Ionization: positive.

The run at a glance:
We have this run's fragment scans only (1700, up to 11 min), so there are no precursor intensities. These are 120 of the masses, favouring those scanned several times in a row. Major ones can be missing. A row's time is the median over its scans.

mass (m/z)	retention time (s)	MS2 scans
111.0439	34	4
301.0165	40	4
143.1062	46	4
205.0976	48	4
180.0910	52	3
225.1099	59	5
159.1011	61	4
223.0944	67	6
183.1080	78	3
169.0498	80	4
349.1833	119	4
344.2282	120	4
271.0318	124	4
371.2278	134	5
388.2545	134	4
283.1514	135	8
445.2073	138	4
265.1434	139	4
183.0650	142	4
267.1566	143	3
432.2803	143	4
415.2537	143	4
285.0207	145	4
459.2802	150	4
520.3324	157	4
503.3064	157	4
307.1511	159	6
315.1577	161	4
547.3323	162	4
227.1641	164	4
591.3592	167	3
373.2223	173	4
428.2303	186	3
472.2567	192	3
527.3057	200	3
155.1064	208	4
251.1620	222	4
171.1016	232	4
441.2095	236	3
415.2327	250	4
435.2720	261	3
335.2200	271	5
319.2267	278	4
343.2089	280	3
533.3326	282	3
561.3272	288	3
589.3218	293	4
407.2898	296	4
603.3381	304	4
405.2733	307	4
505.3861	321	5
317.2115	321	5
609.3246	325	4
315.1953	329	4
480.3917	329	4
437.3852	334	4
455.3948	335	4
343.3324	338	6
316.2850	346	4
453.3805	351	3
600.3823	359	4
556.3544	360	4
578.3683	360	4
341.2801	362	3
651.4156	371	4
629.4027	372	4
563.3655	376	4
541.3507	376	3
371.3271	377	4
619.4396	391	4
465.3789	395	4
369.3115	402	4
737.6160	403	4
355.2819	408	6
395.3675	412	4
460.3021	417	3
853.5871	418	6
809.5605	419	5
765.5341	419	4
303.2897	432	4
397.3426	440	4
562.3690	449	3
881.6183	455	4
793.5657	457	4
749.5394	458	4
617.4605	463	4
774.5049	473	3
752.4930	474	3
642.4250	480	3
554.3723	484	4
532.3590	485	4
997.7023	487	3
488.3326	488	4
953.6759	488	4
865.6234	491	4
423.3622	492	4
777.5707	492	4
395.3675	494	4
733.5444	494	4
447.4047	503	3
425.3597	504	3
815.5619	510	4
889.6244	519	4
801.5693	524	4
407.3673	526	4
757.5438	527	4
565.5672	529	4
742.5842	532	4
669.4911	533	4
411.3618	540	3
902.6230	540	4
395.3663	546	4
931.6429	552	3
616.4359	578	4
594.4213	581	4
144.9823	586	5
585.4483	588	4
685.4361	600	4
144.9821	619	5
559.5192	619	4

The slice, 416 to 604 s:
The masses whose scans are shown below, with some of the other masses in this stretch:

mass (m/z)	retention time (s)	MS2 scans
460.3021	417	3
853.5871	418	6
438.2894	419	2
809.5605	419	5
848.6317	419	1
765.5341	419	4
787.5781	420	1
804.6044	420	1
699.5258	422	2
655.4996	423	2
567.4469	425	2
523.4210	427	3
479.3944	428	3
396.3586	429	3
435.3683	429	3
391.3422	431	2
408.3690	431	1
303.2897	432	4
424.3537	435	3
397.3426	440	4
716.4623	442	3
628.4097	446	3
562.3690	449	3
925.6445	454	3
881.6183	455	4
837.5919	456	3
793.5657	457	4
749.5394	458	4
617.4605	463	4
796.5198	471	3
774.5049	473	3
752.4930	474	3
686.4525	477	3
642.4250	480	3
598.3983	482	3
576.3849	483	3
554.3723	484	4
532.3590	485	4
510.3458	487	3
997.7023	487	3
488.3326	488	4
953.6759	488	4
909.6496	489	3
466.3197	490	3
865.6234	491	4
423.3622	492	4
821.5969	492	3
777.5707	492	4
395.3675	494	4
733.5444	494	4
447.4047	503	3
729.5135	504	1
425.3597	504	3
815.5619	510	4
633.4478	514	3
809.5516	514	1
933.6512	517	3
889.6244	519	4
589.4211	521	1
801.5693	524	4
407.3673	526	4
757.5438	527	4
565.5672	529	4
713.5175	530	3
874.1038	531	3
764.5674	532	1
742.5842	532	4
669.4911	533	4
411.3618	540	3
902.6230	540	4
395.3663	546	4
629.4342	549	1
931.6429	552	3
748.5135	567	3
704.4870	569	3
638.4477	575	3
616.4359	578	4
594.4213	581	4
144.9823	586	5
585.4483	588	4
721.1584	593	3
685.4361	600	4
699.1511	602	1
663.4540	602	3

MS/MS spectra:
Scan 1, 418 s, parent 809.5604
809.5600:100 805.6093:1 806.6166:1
Best ion formula, uncertain: C40H82NaO14+. This ion alone may not settle the call.

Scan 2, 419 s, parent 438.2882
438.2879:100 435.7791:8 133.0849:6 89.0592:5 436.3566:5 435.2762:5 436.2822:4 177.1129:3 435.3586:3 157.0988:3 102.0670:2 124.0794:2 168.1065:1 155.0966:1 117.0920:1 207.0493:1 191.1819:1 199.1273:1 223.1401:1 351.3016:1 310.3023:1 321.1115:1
Fragments with one fitting formula: 89.0592 C4H9O2+. Often a marker: 89.0592 (polyethylene glycol unit); isomers are possible. No confident formula. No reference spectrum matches.

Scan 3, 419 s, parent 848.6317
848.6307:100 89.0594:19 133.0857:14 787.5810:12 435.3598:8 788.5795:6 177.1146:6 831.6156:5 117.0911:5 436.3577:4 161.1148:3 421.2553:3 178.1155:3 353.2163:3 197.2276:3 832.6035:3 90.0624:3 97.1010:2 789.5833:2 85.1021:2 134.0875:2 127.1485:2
Best ion formula, uncertain: C42H90NO15+. This scan alone may not settle the call. (p = 0.73).
Peak formulas, by exact mass:
  89.0594: C4H9O2+
  97.1010: C7H13+
  117.0911: C6H13O2+
  127.1485: C9H19+
  133.0857: C6H13O3+
  177.1146: C11H15NO+•
  353.2163: C16H33O8+
  435.3598: C31H47O+
  436.3577: C30H46NO+
  848.6307: C42H90NO15+ precursor

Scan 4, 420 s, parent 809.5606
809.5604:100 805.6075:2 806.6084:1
Best ion formula, uncertain: C40H82NaO14+. This ion alone may not settle the call.

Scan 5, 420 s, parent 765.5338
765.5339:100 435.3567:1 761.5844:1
Best ion formula, uncertain: C38H78NaO13+. This ion alone may not settle the call.

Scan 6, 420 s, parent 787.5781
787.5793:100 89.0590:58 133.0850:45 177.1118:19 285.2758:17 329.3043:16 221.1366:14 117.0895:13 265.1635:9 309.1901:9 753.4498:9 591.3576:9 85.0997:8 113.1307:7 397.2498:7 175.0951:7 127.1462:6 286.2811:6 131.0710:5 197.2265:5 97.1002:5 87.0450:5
Ion C40H83O14+, likely [M+H]+ of C40H82O14; structure open. (p = 0.80).
Candidates for C40H82O14 [M+H]+, with the chance of each:
  CCCCCCCCCCCCCCOCCOCCOCCOCCOCCOCCOCCOCCOCCOCCOCCOCCOCCO 0.35
  something else 0.65
Peak formulas, by exact mass:
  89.0590: C4H9O2+
  97.1002: C7H13+
  131.0710: C6H11O3+
  133.0850: C6H13O3+
  177.1118: C8H17O4+
  197.2265: C14H29+
  265.1635: C12H25O6+
  309.1901: C14H29O7+
  329.3043: C20H41O3+
  591.3576: C26H55O14+ (C14H28 lost)
  787.5793: C40H83O14+ precursor

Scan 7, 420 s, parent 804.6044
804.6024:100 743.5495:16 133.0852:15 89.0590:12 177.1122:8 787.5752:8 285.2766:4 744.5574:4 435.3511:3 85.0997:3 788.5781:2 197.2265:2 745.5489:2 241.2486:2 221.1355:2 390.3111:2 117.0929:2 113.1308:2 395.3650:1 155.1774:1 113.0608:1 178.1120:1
Elutes with scan 6, and together they fit one molecule, C40H82O14, as [M+H]+ there and [M+NH4]+ here. The ion is then C40H86NO14+.
Candidates for C40H82O14 [M+NH4]+, with the chance of each:
  CCCCCCCCCCCCCCOCCOCCOCCOCCOCCOCCOCCOCCOCCOCCOCCOCCOCCO 0.40
  something else 0.60
Peak formulas, by exact mass:
  89.0590: C4H9O2+
  133.0852: C6H13O3+
  177.1122: C8H17O4+
  197.2265: C14H29+
  390.3111: C25H42O3+•
  395.3650: C29H47+
  743.5495: C38H79O13+ (C2H7NO lost)
  787.5752: C40H83O14+ (NH3 lost)
  804.6024: C40H86NO14+ precursor

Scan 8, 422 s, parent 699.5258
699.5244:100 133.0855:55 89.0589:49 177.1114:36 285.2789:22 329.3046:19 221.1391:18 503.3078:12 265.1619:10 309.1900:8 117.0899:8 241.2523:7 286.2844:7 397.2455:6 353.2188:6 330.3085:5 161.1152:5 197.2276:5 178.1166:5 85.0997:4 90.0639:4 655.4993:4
Ion C36H75O12+, likely [M+H]+ of C36H74O12; structure open. (p = 0.96).
Candidates for C36H74O12 [M+H]+, with the chance of each:
  CCCCCCCCCCCCCCOCCOCCOCCOCCOCCOCCOCCOCCOCCOCCOCCO 0.47
  something else 0.53
Peak formulas, by exact mass:
  89.0589: C4H9O2+
  117.0899: C6H13O2+
  133.0855: C6H13O3+
  177.1114: C8H17O4+
  241.2523: C16H33O+
  285.2789: C18H37O2+
  309.1900: C14H29O7+
  329.3046: C20H41O3+
  655.4993: C34H71O11+ (C2H4O lost)
  699.5244: C36H75O12+ precursor

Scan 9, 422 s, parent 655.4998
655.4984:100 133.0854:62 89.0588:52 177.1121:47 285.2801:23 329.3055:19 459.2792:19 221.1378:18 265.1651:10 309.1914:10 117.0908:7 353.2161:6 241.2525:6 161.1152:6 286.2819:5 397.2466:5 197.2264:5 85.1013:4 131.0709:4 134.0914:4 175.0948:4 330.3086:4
Ion C34H71O11+, likely [M+H]+ of C34H70O11; structure open. (p = 0.97).
Candidates for C34H70O11 [M+H]+, with the chance of each:
  CCCCCCCCCCCCCCOCCOCCOCCOCCOCCOCCOCCOCCOCCOCCO 0.47
  something else 0.53
Peak formulas, by exact mass:
  85.1013: C6H13+
  89.0588: C4H9O2+
  117.0908: C6H13O2+
  131.0709: C6H11O3+
  133.0854: C6H13O3+
  177.1121: C8H17O4+
  197.2264: C14H29+
  221.1378: C10H21O5+
  241.2525: C16H33O+
  265.1651: C12H25O6+
  309.1914: C14H29O7+
  329.3055: C20H41O3+
  353.2161: C16H33O8+
  459.2792: C20H43O11+ (C14H28 lost)
  655.4984: C34H71O11+ precursor

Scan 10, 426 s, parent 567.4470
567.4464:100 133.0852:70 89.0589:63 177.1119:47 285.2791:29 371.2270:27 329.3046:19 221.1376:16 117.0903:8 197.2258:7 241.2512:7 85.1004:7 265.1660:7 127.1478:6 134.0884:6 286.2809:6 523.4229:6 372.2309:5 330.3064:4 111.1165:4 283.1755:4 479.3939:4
Ion C30H63O9+, likely [M+H]+ of C30H62O9; structure open. (p = 0.96). Likely class: Organooxygen compounds.
Candidates for C30H62O9 [M+H]+, with the chance of each:
  CCCCCCCCCCCCCCOCCOCCOCCOCCOCCOCCOCCOCCO 0.49
  something else 0.51
Peak formulas, by exact mass:
  85.1004: C6H13+
  89.0589: C4H9O2+
  111.1165: C8H15+
  117.0903: C6H13O2+
  127.1478: C9H19+
  133.0852: C6H13O3+
  177.1119: C8H17O4+
  197.2258: C14H29+
  221.1376: C10H21O5+
  241.2512: C16H33O+
  283.1755: C12H27O7+
  285.2791: C18H37O2+
  329.3046: C20H41O3+
  371.2270: C16H35O9+ (C14H28 lost)
  479.3939: C26H55O7+ (C4H8O2 lost)
  567.4464: C30H63O9+ precursor

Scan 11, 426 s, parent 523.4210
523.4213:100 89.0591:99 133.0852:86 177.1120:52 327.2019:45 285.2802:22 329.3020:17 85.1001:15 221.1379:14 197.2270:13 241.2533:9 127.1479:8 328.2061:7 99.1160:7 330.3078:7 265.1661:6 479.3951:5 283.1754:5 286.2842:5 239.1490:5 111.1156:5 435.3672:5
Ion C28H59O8+, likely [M+H]+ of C28H58O8; structure open. (p = 0.96). Likely class: Organooxygen compounds.
Candidates for C28H58O8 [M+H]+, with the chance of each:
  CCCCCCCCCCCCCCOCCOCCOCCOCCOCCOCCOCCO 0.45
  something else 0.55
Peak formulas, by exact mass:
  85.1001: C6H13+
  99.1160: C7H15+
  127.1479: C9H19+
  197.2270: C14H29+
  239.1490: C10H23O6+
  241.2533: C16H33O+
  283.1754: C12H27O7+
  327.2019: C14H31O8+ (C14H28 lost)
  435.3672: C24H51O6+ (C4H8O2 lost)
  479.3951: C26H55O7+ (C2H4O lost)
  523.4213: C28H59O8+ precursor

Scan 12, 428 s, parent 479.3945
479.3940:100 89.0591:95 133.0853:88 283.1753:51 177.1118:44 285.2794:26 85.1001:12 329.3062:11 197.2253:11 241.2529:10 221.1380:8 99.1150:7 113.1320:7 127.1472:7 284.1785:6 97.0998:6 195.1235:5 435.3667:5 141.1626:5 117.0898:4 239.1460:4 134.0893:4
Ion C26H55O7+, likely [M+H]+ of C26H54O7; structure open. (p = 0.99).
Candidates for C26H54O7 [M+H]+, with the chance of each:
  3,6,9,12,15,18-Hexaoxadotriacontan-1-ol, CCCCCCCCCCCCCCOCCOCCOCCOCCOCCOCCO 0.47
  something else 0.53
Peak formulas, by exact mass:
  85.1001: C6H13+
  113.1320: C8H17+
  127.1472: C9H19+
  141.1626: C10H21+
  197.2253: C14H29+
  241.2529: C16H33O+
  283.1753: C12H27O7+ (C14H28 lost)
  285.2794: C18H37O2+ (C8H18O5 lost)
  435.3667: C24H51O6+ (C2H4O lost)
  479.3940: C26H55O7+ precursor

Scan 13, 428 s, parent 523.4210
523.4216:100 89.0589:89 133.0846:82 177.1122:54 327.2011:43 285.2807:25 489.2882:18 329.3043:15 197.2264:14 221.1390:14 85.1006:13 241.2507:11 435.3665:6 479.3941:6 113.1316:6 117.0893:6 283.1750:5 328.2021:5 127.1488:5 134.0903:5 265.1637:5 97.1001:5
Ion C28H59O8+, likely [M+H]+ of C28H58O8; structure open. (p = 0.96).
Candidates for C28H58O8 [M+H]+, with the chance of each:
  CCCCCCCCCCCCCCOCCOCCOCCOCCOCCOCCOCCO 0.45
  something else 0.55
Peak formulas, by exact mass:
  85.1006: C6H13+
  97.1001: C7H13+
  113.1316: C8H17+
  127.1488: C9H19+
  197.2264: C14H29+
  265.1637: C12H25O6+
  283.1750: C12H27O7+
  327.2011: C14H31O8+ (C14H28 lost)
  329.3043: C20H41O3+ (C8H18O5 lost)
  435.3665: C24H51O6+ (C4H8O2 lost)
  479.3941: C26H55O7+ (C2H4O lost)
  523.4216: C28H59O8+ precursor

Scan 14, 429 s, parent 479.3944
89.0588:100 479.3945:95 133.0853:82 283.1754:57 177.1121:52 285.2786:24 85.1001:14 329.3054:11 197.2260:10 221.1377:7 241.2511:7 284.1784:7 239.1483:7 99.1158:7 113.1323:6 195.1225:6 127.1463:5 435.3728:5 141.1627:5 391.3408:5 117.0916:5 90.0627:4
Ion C26H55O7+, likely [M+H]+ of C26H54O7; structure open. (p = 0.99).
Candidates for C26H54O7 [M+H]+, with the chance of each:
  3,6,9,12,15,18-Hexaoxadotriacontan-1-ol, CCCCCCCCCCCCCCOCCOCCOCCOCCOCCOCCO 0.47
  something else 0.53
Peak formulas, by exact mass:
  85.1001: C6H13+
  99.1158: C7H15+
  113.1323: C8H17+
  117.0916: C6H13O2+
  141.1627: C10H21+
  195.1225: C8H19O5+
  197.2260: C14H29+
  239.1483: C10H23O6+
  241.2511: C16H33O+
  283.1754: C12H27O7+ (C14H28 lost)
  285.2786: C18H37O2+ (C8H18O5 lost)
  329.3054: C20H41O3+ (C6H14O4 lost)
  391.3408: C22H47O5+ (C4H8O2 lost)
  479.3945: C26H55O7+ precursor

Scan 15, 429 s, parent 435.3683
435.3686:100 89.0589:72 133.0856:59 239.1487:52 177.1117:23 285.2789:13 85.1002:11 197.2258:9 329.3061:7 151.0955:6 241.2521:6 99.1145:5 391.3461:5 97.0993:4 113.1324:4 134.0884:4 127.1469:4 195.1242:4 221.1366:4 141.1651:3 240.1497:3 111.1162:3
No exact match. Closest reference: Laureth-5, CCCCCCCCCCCCOCCOCCOCCOCCOCCO ([M+H]+ 407.3367), shifted by +28.0313 (+C2H4). Ion C24H51O6+, neutral C24H50O6. Most simply C2H4 more (chain two carbons longer, or two methyls), position undetermined. The link is tentative.
Peak formulas, by exact mass:
  85.1002: C6H13+
  111.1162: C8H15+
  113.1324: C8H17+
  151.0955: C6H15O4+
  197.2258: C14H29+
  239.1487: C10H23O6+ (C14H28 lost)
  435.3686: C24H51O6+ precursor

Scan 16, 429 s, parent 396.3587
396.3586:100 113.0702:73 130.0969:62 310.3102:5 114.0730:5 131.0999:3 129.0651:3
Ion C23H46N3O2+, likely [M+H]+ of C23H45N3O2; structure open. (p = 0.90).
Candidates for C23H45N3O2 [M+H]+, with the chance of each:
  CCCCCCCCCCCCCCCCCC(=O)NCCN1CCNC1=O (in silico) 0.20
  something else 0.80
Peak formulas, by exact mass:
  113.0702: C5H9N2O+
  130.0969: C5H12N3O+
  310.3102: C20H40NO+ (C3H6N2O lost)
  396.3586: C23H46N3O2+ precursor

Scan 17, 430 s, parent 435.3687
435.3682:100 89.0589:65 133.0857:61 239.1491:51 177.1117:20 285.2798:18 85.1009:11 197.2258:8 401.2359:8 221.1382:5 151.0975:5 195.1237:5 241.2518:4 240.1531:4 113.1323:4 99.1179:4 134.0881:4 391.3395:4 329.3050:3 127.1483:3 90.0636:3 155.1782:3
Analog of Laureth-5 (CCCCCCCCCCCCOCCOCCOCCOCCOCCO); mass difference +28.0313, +C2H4. Formula C24H50O6, [M+H]+. Most simply C2H4 more (chain two carbons longer, or two methyls), position undetermined. The link is tentative.
Peak formulas, by exact mass:
  85.1009: C6H13+
  113.1323: C8H17+
  127.1483: C9H19+
  155.1782: C11H23+
  197.2258: C14H29+
  239.1491: C10H23O6+ (C14H28 lost)
  435.3682: C24H51O6+ precursor

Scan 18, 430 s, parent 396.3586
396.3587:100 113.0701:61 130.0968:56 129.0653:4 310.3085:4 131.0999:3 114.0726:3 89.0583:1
Ion C23H46N3O2+, likely [M+H]+ of C23H45N3O2; structure open. (p = 0.90).
Candidates for C23H45N3O2 [M+H]+, with the chance of each:
  CCCCCCCCCCCCCCCCCC(=O)NCCN1CCNC1=O (in silico) 0.20
  something else 0.80
Peak formulas, by exact mass:
  113.0701: C5H9N2O+
  129.0653: C5H9N2O2+
  130.0968: C5H12N3O+
  310.3085: C20H40NO+ (C3H6N2O lost)
  396.3587: C23H46N3O2+ precursor

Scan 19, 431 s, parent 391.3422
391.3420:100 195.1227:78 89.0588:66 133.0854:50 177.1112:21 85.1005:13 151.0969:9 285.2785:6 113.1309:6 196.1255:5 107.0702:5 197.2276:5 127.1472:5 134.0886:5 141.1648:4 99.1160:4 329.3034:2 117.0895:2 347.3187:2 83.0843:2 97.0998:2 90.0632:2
Ion C22H47O5+, likely [M+H]+ of C22H46O5; structure open. (p = 0.99).
Candidates for C22H46O5 [M+H]+, with the chance of each:
  2-[2-[2-(2-tetradecoxyethoxy)ethoxy]ethoxy]ethanol, CCCCCCCCCCCCCCOCCOCCOCCOCCO 0.48
  something else 0.52
Peak formulas, by exact mass:
  85.1005: C6H13+
  99.1160: C7H15+
  107.0702: C4H11O3+
  127.1472: C9H19+
  151.0969: C6H15O4+
  195.1227: C8H19O5+ (C14H28 lost)
  285.2785: C18H37O2+ (C4H10O3 lost)
  391.3420: C22H47O5+ precursor

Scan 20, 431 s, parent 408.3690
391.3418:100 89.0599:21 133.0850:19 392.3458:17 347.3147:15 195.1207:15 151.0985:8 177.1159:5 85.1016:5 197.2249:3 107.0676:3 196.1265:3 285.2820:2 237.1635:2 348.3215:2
Comes out with scan 19, and together they fit one molecule, C22H46O5, as [M+H]+ there and [M+NH4]+ here. Tentatively 2-[2-[2-(2-tetradecoxyethoxy)ethoxy]ethoxy]ethanol, CCCCCCCCCCCCCCOCCOCCOCCOCCO or a related isomer (C22H46O5, [M+NH4]+). (p = 0.62). Likely class: Organooxygen compounds.
Peak formulas, by exact mass:
  85.1016: C6H13+
  347.3147: C20H43O4+ (C2H7NO lost)
  391.3418: C22H47O5+ (NH3 lost)

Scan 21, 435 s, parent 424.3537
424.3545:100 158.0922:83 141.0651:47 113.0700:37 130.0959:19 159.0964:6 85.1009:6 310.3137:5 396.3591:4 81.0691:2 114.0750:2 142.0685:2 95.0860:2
Ion formula C24H46N3O3+; adduct and structure open. (p = 0.98).
Peak formulas, by exact mass:
  85.1009: C6H13+
  113.0700: C5H9N2O+
  141.0651: C6H9N2O2+
  158.0922: C6H12N3O2+
  396.3591: C23H46N3O2+ (CO lost)
  424.3545: C24H46N3O3+ precursor

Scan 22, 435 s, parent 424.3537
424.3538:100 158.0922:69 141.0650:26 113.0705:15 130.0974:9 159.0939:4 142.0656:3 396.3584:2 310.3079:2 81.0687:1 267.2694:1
Ion formula C24H46N3O3+; adduct and structure open. (p = 0.98).
Peak formulas, by exact mass:
  113.0705: C5H9N2O+
  130.0974: C5H12N3O+
  141.0650: C6H9N2O2+
  158.0922: C6H12N3O2+
  424.3538: C24H46N3O3+ precursor

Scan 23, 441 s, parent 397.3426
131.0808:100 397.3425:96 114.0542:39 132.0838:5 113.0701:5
Best ion formula, uncertain: C23H45N2O3+. (p = 0.79).
Peak formulas, by exact mass:
  113.0701: C5H9N2O+
  114.0542: C5H8NO2+
  131.0808: C5H11N2O2+
  397.3425: C23H45N2O3+ precursor

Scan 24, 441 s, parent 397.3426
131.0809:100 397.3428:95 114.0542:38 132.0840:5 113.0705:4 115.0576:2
Best ion formula, uncertain: C23H45N2O3+. (p = 0.79).
Peak formulas, by exact mass:
  114.0542: C5H8NO2+
  131.0809: C5H11N2O2+
  397.3428: C23H45N2O3+ precursor

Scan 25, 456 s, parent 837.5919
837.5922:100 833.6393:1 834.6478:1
Best ion formula, uncertain: C42H86NaO14+. This ion alone may not settle the call.

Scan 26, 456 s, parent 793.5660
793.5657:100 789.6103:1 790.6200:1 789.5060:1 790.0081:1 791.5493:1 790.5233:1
Best ion formula, uncertain: C40H82NaO13+. This ion alone may not settle the call.

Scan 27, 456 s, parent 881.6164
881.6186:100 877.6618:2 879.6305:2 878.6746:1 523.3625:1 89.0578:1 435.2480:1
Best ion formula, uncertain: C44H90NaO15+. This ion alone may not settle the call.

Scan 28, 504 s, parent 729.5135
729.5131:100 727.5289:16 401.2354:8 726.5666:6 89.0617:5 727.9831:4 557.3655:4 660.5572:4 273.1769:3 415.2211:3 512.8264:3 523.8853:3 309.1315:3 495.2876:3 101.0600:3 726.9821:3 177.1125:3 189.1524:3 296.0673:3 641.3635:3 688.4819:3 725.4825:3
Fragments with one fitting formula: 101.0600 C5H9O2+. No confident formula. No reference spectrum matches.

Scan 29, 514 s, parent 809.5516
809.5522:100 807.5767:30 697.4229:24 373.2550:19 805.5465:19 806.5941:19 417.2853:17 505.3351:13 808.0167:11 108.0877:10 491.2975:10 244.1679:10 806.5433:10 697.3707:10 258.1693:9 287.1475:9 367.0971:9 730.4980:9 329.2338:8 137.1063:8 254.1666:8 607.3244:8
No confident formula. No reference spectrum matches.

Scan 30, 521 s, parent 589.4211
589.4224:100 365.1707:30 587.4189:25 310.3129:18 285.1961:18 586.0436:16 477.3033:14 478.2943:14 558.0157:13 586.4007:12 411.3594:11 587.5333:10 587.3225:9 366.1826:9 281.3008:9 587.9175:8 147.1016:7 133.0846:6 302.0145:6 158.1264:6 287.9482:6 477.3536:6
Fragments with one fitting formula: 147.1016 C7H15O3+. No confident formula. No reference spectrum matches.

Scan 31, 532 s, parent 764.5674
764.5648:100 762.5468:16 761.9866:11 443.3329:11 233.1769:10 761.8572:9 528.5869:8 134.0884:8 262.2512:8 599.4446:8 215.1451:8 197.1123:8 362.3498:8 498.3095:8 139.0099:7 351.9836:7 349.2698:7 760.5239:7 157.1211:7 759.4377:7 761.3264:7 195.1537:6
Best ion formula, uncertain: C42H79NNaO9+. This ion alone may not settle the call.

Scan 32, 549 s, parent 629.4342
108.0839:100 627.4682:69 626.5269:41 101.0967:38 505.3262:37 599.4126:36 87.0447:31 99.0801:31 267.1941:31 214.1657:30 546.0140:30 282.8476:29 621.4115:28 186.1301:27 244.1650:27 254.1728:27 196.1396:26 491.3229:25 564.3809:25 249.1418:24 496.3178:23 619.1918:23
Fragments with one fitting formula: 99.0801 C6H11O+. No confident formula. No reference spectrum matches.

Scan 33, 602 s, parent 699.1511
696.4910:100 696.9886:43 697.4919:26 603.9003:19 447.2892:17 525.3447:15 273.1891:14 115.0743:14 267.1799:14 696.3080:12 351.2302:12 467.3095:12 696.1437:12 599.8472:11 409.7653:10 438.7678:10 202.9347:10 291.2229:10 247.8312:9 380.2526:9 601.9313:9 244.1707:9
No confident formula. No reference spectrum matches.

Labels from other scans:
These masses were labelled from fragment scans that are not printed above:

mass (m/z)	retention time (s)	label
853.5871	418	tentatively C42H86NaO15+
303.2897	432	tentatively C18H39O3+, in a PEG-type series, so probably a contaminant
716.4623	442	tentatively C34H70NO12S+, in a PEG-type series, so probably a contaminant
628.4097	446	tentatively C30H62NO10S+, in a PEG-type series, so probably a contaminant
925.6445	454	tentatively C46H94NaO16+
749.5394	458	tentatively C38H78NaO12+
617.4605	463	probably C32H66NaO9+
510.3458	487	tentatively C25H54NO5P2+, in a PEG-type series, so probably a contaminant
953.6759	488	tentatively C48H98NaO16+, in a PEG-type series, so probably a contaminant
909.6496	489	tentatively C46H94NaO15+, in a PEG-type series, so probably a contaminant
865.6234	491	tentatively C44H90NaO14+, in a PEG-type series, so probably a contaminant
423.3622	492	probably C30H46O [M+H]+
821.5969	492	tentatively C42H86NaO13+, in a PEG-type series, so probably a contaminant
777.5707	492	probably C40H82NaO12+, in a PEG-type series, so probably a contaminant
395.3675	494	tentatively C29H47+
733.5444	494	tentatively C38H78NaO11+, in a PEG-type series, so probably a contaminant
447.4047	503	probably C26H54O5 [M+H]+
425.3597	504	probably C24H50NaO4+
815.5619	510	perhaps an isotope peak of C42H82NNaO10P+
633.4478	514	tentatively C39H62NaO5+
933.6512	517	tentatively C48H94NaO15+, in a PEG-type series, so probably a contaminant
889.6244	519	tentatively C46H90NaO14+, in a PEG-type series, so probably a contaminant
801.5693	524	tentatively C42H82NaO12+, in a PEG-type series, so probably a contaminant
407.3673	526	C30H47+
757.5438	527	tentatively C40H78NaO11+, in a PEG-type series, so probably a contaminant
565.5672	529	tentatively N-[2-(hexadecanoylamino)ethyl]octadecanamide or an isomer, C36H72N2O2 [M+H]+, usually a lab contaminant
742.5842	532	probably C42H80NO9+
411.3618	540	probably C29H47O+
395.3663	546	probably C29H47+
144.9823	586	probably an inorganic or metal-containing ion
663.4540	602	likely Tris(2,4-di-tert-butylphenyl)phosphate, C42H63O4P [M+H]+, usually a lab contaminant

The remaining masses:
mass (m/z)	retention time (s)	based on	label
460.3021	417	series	likely an ethoxylated polymer, one of a series 44.026 Da apart in neutral mass
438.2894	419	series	likely an ethoxylated polymer, one of a series 44.026 Da apart in neutral mass
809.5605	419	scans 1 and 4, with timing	probably [M+Na]+ of the molecule that gives 787.5781 (C40H82O14), in a PEG-type series, so probably a contaminant
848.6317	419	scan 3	tentatively C42H90NO15+
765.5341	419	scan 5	tentatively C38H78NaO13+
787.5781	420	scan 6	probably C40H82O14 [M+H]+, in a PEG-type series, so probably a contaminant
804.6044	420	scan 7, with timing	probably [M+NH4]+ of the molecule that gives 787.5781 (C40H82O14), in a PEG-type series, so probably a contaminant
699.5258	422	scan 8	probably C36H74O12 [M+H]+, in a PEG-type series, so probably a contaminant
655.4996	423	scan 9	probably C34H70O11 [M+H]+, in a PEG-type series, so probably a contaminant
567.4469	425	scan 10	probably C30H62O9 [M+H]+, in a PEG-type series, so probably a contaminant
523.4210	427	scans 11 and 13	probably C28H58O8 [M+H]+, in a PEG-type series, so probably a contaminant
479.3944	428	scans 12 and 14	probably C26H54O7 [M+H]+, in a PEG-type series, so probably a contaminant
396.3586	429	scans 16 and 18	probably C23H45N3O2 [M+H]+
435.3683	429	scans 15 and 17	probably C24H50O6 [M+H]+, in a PEG-type series, so probably a contaminant
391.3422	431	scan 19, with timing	probably [M+H]+ of the molecule that gives 408.3690 (C22H46O5), usually a lab contaminant
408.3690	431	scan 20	tentatively 2-[2-[2-(2-tetradecoxyethoxy)ethoxy]ethoxy]ethanol or an isomer, C22H46O5 [M+NH4]+, usually a lab contaminant
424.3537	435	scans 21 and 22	C24H46N3O3+
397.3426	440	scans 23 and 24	tentatively C23H45N2O3+
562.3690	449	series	likely an ethoxylated polymer, one of a series 44.026 Da apart in neutral mass
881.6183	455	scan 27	tentatively C44H90NaO15+
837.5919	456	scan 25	tentatively C42H86NaO14+
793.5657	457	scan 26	tentatively C40H82NaO13+
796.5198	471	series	likely an ethoxylated polymer, one of a series 44.026 Da apart in neutral mass
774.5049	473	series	likely an ethoxylated polymer, one of a series 44.026 Da apart in neutral mass
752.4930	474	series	likely an ethoxylated polymer, one of a series 44.026 Da apart in neutral mass
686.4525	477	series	likely an ethoxylated polymer, one of a series 44.026 Da apart in neutral mass
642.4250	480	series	likely an ethoxylated polymer, one of a series 44.026 Da apart in neutral mass
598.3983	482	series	likely an ethoxylated polymer, one of a series 44.026 Da apart in neutral mass
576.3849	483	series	likely an ethoxylated polymer, one of a series 44.026 Da apart in neutral mass
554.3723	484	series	likely an ethoxylated polymer, one of a series 44.026 Da apart in neutral mass
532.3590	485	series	likely an ethoxylated polymer, one of a series 44.026 Da apart in neutral mass
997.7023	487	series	likely an ethoxylated polymer, one of a series 44.026 Da apart in neutral mass
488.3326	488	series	likely an ethoxylated polymer, one of a series 44.026 Da apart in neutral mass
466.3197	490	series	likely an ethoxylated polymer, one of a series 44.026 Da apart in neutral mass
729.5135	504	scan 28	unassigned
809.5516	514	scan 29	unassigned
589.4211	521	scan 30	unassigned
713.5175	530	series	likely an ethoxylated polymer, one of a series 44.026 Da apart in neutral mass
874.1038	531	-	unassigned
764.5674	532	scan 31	tentatively C42H79NNaO9+
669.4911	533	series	likely an ethoxylated polymer, one of a series 44.026 Da apart in neutral mass
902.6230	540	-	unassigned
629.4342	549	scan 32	unassigned
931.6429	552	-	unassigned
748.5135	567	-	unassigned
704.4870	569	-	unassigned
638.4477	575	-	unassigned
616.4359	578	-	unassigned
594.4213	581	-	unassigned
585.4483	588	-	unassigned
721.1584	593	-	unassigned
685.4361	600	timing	probably [M+Na]+ of the molecule that gives 663.4540 (likely Tris(2,4-di-tert-butylphenyl)phosphate), usually a lab contaminant
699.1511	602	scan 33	unassigned

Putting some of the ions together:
- At 420 s, 3 masses probably come from one molecule, C40H82O14, in a PEG-type series, so probably a contaminant: 787.5781 [M+H]+, 809.5605 [M+Na]+ and 804.6044 [M+NH4]+.
- At 431 s, 2 masses probably come from one molecule, tentatively 2-[2-[2-(2-tetradecoxyethoxy)ethoxy]ethoxy]ethanol or an isomer (C22H46O5), usually a lab contaminant: 408.3690 [M+NH4]+ and 391.3422 [M+H]+.
- At 602 s, 2 masses probably come from one molecule, likely Tris(2,4-di-tert-butylphenyl)phosphate (C42H63O4P), usually a lab contaminant: 663.4540 [M+H]+ and 685.4361 [M+Na]+.